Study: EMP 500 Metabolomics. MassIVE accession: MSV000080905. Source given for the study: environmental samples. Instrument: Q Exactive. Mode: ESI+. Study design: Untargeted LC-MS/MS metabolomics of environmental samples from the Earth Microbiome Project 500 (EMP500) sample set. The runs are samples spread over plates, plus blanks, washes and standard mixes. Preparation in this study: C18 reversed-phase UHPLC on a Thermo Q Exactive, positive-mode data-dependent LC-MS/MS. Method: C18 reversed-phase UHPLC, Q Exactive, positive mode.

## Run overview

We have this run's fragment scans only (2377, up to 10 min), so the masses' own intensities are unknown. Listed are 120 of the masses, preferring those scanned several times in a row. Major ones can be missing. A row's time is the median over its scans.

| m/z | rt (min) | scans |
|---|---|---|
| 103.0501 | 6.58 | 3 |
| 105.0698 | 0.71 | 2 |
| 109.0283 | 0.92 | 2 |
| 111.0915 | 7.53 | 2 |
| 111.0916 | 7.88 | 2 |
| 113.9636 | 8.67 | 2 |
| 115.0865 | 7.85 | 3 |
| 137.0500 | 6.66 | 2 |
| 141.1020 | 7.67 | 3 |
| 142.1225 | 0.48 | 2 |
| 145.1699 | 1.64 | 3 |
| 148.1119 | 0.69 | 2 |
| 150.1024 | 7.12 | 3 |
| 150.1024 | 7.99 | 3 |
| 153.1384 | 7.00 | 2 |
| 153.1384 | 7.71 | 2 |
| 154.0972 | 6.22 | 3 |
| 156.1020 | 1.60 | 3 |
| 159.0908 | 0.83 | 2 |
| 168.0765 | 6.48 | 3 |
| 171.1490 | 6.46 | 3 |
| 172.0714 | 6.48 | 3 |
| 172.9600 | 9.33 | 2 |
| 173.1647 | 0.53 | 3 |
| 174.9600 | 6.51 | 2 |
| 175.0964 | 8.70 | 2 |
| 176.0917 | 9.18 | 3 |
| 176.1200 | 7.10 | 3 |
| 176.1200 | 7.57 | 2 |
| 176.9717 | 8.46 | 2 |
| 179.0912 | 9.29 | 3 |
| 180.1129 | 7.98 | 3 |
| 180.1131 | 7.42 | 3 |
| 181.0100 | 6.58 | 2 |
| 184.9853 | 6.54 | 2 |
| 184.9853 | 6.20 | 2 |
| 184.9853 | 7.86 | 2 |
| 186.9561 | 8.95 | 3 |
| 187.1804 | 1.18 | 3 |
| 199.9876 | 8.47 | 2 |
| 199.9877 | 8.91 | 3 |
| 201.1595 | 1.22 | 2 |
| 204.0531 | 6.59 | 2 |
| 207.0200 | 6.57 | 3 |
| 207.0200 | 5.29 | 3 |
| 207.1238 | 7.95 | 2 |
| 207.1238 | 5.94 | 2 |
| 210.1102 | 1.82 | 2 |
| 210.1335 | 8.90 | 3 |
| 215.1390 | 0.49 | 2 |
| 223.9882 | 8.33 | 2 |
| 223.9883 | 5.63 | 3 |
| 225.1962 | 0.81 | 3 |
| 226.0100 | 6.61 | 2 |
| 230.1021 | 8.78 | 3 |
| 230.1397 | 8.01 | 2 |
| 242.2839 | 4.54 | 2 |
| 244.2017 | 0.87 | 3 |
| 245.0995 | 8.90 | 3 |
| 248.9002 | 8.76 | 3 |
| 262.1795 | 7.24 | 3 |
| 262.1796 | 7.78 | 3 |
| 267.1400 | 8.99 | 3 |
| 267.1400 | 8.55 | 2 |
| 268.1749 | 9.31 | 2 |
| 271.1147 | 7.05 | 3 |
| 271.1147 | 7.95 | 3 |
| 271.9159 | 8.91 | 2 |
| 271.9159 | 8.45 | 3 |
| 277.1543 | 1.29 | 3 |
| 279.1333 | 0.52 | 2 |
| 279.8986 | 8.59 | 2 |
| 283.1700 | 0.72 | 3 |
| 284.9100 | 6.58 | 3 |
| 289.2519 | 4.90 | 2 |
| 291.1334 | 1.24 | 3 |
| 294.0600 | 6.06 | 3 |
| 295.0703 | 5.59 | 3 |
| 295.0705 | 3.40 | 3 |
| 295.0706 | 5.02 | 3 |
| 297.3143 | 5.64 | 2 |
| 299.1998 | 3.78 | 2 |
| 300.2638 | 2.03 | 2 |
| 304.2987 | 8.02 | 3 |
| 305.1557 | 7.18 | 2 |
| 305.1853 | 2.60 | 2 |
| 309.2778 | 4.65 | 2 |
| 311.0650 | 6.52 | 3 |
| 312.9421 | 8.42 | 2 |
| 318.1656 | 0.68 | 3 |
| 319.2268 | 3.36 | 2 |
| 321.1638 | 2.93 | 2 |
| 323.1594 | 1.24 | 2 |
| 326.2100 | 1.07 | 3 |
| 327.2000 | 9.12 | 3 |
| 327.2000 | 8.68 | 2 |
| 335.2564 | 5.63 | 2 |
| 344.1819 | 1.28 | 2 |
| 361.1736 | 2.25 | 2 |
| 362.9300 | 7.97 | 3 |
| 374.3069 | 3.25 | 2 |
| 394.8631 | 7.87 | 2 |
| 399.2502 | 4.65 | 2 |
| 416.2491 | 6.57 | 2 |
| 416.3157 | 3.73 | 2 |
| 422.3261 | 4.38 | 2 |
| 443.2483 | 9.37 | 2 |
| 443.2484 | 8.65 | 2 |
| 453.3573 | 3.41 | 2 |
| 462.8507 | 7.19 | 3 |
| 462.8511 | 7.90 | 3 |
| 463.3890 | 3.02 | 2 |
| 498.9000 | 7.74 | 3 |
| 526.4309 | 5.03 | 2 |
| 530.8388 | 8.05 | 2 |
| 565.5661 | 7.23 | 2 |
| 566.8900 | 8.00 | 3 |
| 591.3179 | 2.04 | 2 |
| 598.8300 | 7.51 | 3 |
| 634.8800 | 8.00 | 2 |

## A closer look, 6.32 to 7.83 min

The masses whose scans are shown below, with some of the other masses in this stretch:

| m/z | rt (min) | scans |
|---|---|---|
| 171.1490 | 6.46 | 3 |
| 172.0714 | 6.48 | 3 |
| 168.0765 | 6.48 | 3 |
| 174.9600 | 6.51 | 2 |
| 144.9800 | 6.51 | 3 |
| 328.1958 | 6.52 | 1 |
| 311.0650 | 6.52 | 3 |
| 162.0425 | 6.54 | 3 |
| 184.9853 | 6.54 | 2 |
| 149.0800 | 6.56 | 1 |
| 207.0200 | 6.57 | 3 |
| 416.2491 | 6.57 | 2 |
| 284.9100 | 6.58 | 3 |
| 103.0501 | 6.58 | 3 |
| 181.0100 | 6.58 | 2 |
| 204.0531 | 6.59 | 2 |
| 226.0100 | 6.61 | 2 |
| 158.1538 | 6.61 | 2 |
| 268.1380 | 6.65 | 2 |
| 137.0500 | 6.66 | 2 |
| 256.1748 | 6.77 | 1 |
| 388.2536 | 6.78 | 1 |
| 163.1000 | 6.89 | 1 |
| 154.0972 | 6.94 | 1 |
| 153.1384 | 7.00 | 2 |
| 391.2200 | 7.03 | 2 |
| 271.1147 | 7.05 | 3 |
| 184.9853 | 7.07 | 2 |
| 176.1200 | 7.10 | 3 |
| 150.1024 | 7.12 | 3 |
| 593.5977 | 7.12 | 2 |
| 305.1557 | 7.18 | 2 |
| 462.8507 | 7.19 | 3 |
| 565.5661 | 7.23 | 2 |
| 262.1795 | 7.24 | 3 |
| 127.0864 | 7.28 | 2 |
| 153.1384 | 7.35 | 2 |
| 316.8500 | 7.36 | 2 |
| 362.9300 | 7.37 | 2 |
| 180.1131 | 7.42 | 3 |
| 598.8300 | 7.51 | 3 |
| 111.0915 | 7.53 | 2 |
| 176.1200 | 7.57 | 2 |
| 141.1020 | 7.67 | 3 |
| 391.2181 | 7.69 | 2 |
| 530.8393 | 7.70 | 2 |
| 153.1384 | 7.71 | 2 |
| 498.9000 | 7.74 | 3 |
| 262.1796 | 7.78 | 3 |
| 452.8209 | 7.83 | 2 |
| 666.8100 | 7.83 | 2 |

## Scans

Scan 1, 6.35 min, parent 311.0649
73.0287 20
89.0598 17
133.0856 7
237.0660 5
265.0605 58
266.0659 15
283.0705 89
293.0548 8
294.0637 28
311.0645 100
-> Likely formula C16H10N2O5 ([M+H]+, ion C16H11N2O5+). A better scan would help confirm this. Estimated probability 0.72.
Peak assignments: 237.0660 = C14H9N2O2+ | 265.0605 = C15H9N2O3+ | 283.0705 = C15H11N2O4+ | 293.0548 = C16H9N2O4+ | 294.0637 = C16H10N2O4+• | 311.0645 = C16H11N2O5+ precursor

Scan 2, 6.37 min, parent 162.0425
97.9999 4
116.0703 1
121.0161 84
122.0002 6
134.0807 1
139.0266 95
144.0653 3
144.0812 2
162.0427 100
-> Reads as calcium adduct ion (CaC2H10N4O2+). Estimated probability 0.67.

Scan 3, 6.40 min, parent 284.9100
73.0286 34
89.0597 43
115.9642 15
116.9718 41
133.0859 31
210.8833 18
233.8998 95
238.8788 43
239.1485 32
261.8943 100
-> Likely inorganic or metal-containing ion. Estimated probability 0.80.

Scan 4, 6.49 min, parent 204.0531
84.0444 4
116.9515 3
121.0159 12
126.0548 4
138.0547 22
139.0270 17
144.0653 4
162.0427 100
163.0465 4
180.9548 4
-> The ion is C8H11KN3O+. Another ion of the same compound would help confirm this. Estimated probability 0.93.
Peak assignments: 84.0444 = C4H6NO+ | 121.0159 = C4H6KN2+ | 139.0270 = C4H8KN2O+ | 162.0427 = C6H9KN3+

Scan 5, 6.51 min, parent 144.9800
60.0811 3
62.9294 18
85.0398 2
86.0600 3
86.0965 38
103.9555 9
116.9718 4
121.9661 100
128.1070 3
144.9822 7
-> Likely inorganic or metal-containing ion. A better scan would help confirm this. Estimated probability 0.78.

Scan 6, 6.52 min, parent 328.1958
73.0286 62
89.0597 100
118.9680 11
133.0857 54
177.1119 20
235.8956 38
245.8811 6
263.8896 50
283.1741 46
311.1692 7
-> Likely O=COCCOCCOCCOCCOCCOCCO (C13H26O8, [M+NH4]+). Estimated probability 0.73.
Peak assignments: 73.0286 = C3H5O2+ | 89.0597 = C4H9O2+ (*CCOCCO) | 133.0857 = C6H13O3+ (*CCOCCOCCO) | 177.1119 = C8H17O4+ (*CCOCCOCCOCCO) | 283.1741 = C12H27O7+ | 311.1692 = C13H27O8+
Structure candidates for C13H26O8 [M+NH4]+, most likely first: O=COCCOCCOCCOCCOCCOCCO, p=0.73 | other, p=0.27

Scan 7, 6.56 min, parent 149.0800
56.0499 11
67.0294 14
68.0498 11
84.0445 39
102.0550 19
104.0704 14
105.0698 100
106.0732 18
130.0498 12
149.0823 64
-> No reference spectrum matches. No confident formula. By mass alone: 104.0704 C4H10NO2+, 102.0550 C4H8NO2+, 84.0445 C4H6NO+, 68.0498 C4H6N+, 67.0294 C3H3N2+, 56.0499 C3H6N+. Often a marker: 84.0445 (glutamate or glutamine fragment); isomers are possible.

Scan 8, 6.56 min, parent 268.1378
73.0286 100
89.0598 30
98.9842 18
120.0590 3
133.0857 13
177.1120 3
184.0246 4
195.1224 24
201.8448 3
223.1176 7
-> Likely formula C10H18O7 ([M+NH4]+, ion C10H22NO7+). Estimated probability 0.97.
Peak assignments: 73.0286 = C3H5O2+ | 89.0598 = C4H9O2+ | 133.0857 = C6H13O3+ | 195.1224 = C8H19O5+ | 223.1176 = C9H19O6+
Structure candidates for C10H18O7 [M+NH4]+, most likely first: 2-[2-[2-(2-formyloxyethoxy)ethoxy]ethoxy]ethyl formate, O=COCCOCCOCCOCCOC=O, p=0.44 | O=CC(=O)OCCOCCOCCOCCO (in silico), p=0.06 | other, p=0.50

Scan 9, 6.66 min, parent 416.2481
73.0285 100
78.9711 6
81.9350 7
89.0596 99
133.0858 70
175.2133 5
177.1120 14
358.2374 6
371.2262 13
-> Likely formula C17H34O10 ([M+NH4]+, ion C17H38NO10+). Estimated probability 0.90.
Peak assignments: 73.0285 = C3H5O2+ | 89.0596 = C4H9O2+ | 133.0858 = C6H13O3+ | 177.1120 = C8H17O4+ | 371.2262 = C16H35O9+
Structure candidates for C17H34O10 [M+NH4]+, most likely first: O=COCCOCCOCCOCCOCCOCCOCCOCCO (in silico), p=0.21 | other, p=0.79

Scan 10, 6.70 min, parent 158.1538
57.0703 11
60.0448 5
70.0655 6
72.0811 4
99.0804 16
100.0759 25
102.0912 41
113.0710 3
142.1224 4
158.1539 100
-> Likely formula C9H19NO ([M+H]+, ion C9H20NO+). Estimated probability 0.90.
Peak assignments: 57.0703 = C4H9+ | 60.0448 = C2H6NO+ | 70.0655 = C4H8N+ | 72.0811 = C4H10N+ | 99.0804 = C6H11O+ | 100.0759 = C5H10NO+ | 102.0912 = C5H12NO+ | 142.1224 = C8H16NO+ | 158.1539 = C9H20NO+ precursor
Structure candidates for C9H19NO [M+H]+, most likely first: N,N-dibutylformamide, CCCCN(C=O)CCCC, p=0.08 | N-heptylacetamide, CCCCCCCNC(C)=O, p=0.05 | 3-methyl-N-propylpentanamide, CCCNC(=O)CC(C)CC, p=0.05 | other, p=0.82

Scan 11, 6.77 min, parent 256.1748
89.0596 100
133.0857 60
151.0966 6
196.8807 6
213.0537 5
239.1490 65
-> [M+NH4]+ of C10H22O6: pentaethylene glycol, OCCOCCOCCOCCOCCO. Estimated probability 0.91.
Peak assignments: 89.0596 = C4H9O2+ (*CCOCCO) | 133.0857 = C6H13O3+ (*CCOCCOCCO) | 151.0966 = C6H15O4+ (*OCCOCCOCCO) | 239.1490 = C10H23O6+
Structure candidates for C10H22O6 [M+NH4]+, most likely first: pentaethylene glycol, OCCOCCOCCOCCOCCO, p=0.91 | other, p=0.09

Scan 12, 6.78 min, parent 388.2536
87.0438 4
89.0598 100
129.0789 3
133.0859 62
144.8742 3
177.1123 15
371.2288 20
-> [M+NH4]+ of C16H34O9: Octaethylene glycol, OCCOCCOCCOCCOCCOCCOCCOCCO. Estimated probability 0.90.
Peak assignments: 89.0598 = C4H9O2+ (*CCOCCO) | 133.0859 = C6H13O3+ (*CCOCCOCCO) | 177.1123 = C8H17O4+ (*CCOCCOCCOCCO) | 371.2288 = C16H35O9+
Structure candidates for C16H34O9 [M+NH4]+, most likely first: Octaethylene glycol, OCCOCCOCCOCCOCCOCCOCCOCCO, p=0.90 | other, p=0.10

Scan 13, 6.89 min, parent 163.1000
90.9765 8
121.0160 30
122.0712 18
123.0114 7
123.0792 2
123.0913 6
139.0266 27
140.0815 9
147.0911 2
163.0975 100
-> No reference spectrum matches. No confident formula.

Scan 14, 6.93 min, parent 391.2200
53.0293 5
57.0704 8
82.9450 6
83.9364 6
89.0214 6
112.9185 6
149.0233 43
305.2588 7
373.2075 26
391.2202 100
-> [M+Na]+ of C19H32N2O5; best candidate, uncertain: O=C(O)CCCCCCC1C(=O)NC(=O)N1CCC(O)C1CCCCC1.

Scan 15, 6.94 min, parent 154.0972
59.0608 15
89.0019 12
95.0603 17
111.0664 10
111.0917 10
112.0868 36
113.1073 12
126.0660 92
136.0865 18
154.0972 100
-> Likely formula C7H11N3O ([M+H]+, ion C7H12N3O+). Estimated probability 0.85.
Peak assignments: 59.0608 = C2H7N2+ | 95.0603 = C5H7N2+ | 111.0917 = C6H11N2+ | 112.0868 = C5H10N3+ | 126.0660 = C5H8N3O+ | 136.0865 = C7H10N3+ | 154.0972 = C7H12N3O+ precursor
Structure candidates for C7H11N3O [M+H]+, most likely first: N-Acetylhistamine, CC(=O)NCCc1c[nH]cn1, p=0.34 | other, p=0.66

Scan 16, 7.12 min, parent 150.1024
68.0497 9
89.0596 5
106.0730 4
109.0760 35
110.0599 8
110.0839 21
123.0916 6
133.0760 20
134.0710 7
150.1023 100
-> The ion is C8H12N3+. Estimated probability 1.00.
Peak assignments: 68.0497 = C4H6N+ | 109.0760 = C6H9N2+ | 123.0916 = C7H11N2+ | 133.0760 = C8H9N2+ | 134.0710 = C7H8N3+ | 150.1023 = C8H12N3+ precursor

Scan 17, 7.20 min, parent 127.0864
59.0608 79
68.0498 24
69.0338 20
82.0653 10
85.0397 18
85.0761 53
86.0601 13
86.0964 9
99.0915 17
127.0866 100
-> The ion is C6H11N2O+. Estimated probability 1.00.
Peak assignments: 59.0608 = C2H7N2+ | 68.0498 = C4H6N+ | 69.0338 = C4H5O+ | 82.0653 = C5H8N+ | 85.0397 = C3H5N2O+ | 85.0761 = C4H9N2+ | 86.0601 = C4H8NO+ | 99.0915 = C5H11N2+ | 127.0866 = C6H11N2O+ precursor

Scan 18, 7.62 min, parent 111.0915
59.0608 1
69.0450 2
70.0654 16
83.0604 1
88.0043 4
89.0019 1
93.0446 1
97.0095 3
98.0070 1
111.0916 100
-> The ion is C6H11N2+. Estimated probability 1.00.
Peak assignments: 59.0608 = C2H7N2+ | 69.0450 = C3H5N2+ | 70.0654 = C4H8N+ | 83.0604 = C4H7N2+ | 111.0916 = C6H11N2+ precursor

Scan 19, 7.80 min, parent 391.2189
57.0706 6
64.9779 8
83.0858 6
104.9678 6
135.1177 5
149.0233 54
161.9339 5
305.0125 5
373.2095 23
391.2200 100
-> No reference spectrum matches. No confident formula. Neutral losses: H2O to 373.2095. By mass alone: 83.0858 C6H11+, 57.0706 C4H9+.

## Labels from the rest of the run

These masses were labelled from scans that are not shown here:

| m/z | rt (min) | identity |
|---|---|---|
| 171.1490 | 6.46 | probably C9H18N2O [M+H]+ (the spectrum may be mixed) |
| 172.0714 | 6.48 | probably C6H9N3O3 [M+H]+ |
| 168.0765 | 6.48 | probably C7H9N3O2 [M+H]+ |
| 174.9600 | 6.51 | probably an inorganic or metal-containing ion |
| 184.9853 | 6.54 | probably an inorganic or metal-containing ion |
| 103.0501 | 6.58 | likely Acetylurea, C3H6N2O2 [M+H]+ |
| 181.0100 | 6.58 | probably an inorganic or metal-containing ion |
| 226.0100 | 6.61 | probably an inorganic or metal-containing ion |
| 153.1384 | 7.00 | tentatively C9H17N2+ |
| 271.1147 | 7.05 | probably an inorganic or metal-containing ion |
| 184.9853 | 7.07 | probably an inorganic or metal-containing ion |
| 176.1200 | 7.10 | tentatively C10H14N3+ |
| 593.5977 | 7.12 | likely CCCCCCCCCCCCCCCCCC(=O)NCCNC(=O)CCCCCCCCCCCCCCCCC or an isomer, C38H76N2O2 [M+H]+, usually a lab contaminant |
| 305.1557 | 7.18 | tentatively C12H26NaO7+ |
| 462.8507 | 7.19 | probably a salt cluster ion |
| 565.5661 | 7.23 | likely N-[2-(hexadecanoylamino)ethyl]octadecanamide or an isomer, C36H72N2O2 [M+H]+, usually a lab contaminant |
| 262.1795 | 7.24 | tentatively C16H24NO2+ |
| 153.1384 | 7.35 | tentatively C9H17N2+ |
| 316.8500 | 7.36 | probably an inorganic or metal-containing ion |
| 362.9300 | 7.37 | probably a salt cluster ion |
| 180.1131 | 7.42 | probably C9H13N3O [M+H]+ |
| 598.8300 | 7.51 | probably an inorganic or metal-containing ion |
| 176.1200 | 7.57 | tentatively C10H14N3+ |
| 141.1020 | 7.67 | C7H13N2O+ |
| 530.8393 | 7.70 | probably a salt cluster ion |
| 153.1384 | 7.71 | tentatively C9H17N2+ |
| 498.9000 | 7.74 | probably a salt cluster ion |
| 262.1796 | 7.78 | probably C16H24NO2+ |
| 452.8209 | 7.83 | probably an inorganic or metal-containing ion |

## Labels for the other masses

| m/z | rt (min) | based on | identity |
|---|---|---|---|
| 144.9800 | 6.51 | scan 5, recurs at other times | probably an inorganic or metal-containing ion (perhaps background, or a peak's tail) |
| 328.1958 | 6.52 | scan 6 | likely O=COCCOCCOCCOCCOCCOCCO, C13H26O8 [M+NH4]+, usually a lab contaminant |
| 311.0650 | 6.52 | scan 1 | probably C16H10N2O5 [M+H]+ |
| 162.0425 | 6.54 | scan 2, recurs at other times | probably a calcium adduct ion (perhaps background, or a peak's tail) |
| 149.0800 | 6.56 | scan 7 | no label |
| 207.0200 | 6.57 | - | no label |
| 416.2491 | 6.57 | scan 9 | probably C17H34O10 [M+NH4]+ |
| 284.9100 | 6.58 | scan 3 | probably an inorganic or metal-containing ion |
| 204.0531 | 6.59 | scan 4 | probably C8H11KN3O+ |
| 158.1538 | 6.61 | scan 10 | probably C9H19NO [M+H]+ |
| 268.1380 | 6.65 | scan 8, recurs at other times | probably C10H18O7 [M+NH4]+ (perhaps background, or a peak's tail) |
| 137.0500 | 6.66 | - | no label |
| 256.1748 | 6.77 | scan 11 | pentaethylene glycol, C10H22O6 [M+NH4]+, usually a lab contaminant |
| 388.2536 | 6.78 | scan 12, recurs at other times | Octaethylene glycol, C16H34O9 [M+NH4]+, usually a lab contaminant (perhaps background, or a peak's tail) |
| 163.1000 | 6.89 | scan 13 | no label |
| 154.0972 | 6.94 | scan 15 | probably C7H11N3O [M+H]+ |
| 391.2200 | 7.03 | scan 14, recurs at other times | tentatively O=C(O)CCCCCCC1C(=O)NC(=O)N1CCC(O)C1CCCCC1, C19H32N2O5 [M+Na]+ (perhaps background, or a peak's tail) |
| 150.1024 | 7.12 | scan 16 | C8H12N3+ |
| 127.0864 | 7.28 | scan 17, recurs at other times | C6H11N2O+ (perhaps background, or a peak's tail) |
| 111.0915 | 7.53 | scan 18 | C6H11N2+ |
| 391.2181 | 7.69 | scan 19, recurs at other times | no label (perhaps background, or a peak's tail) |
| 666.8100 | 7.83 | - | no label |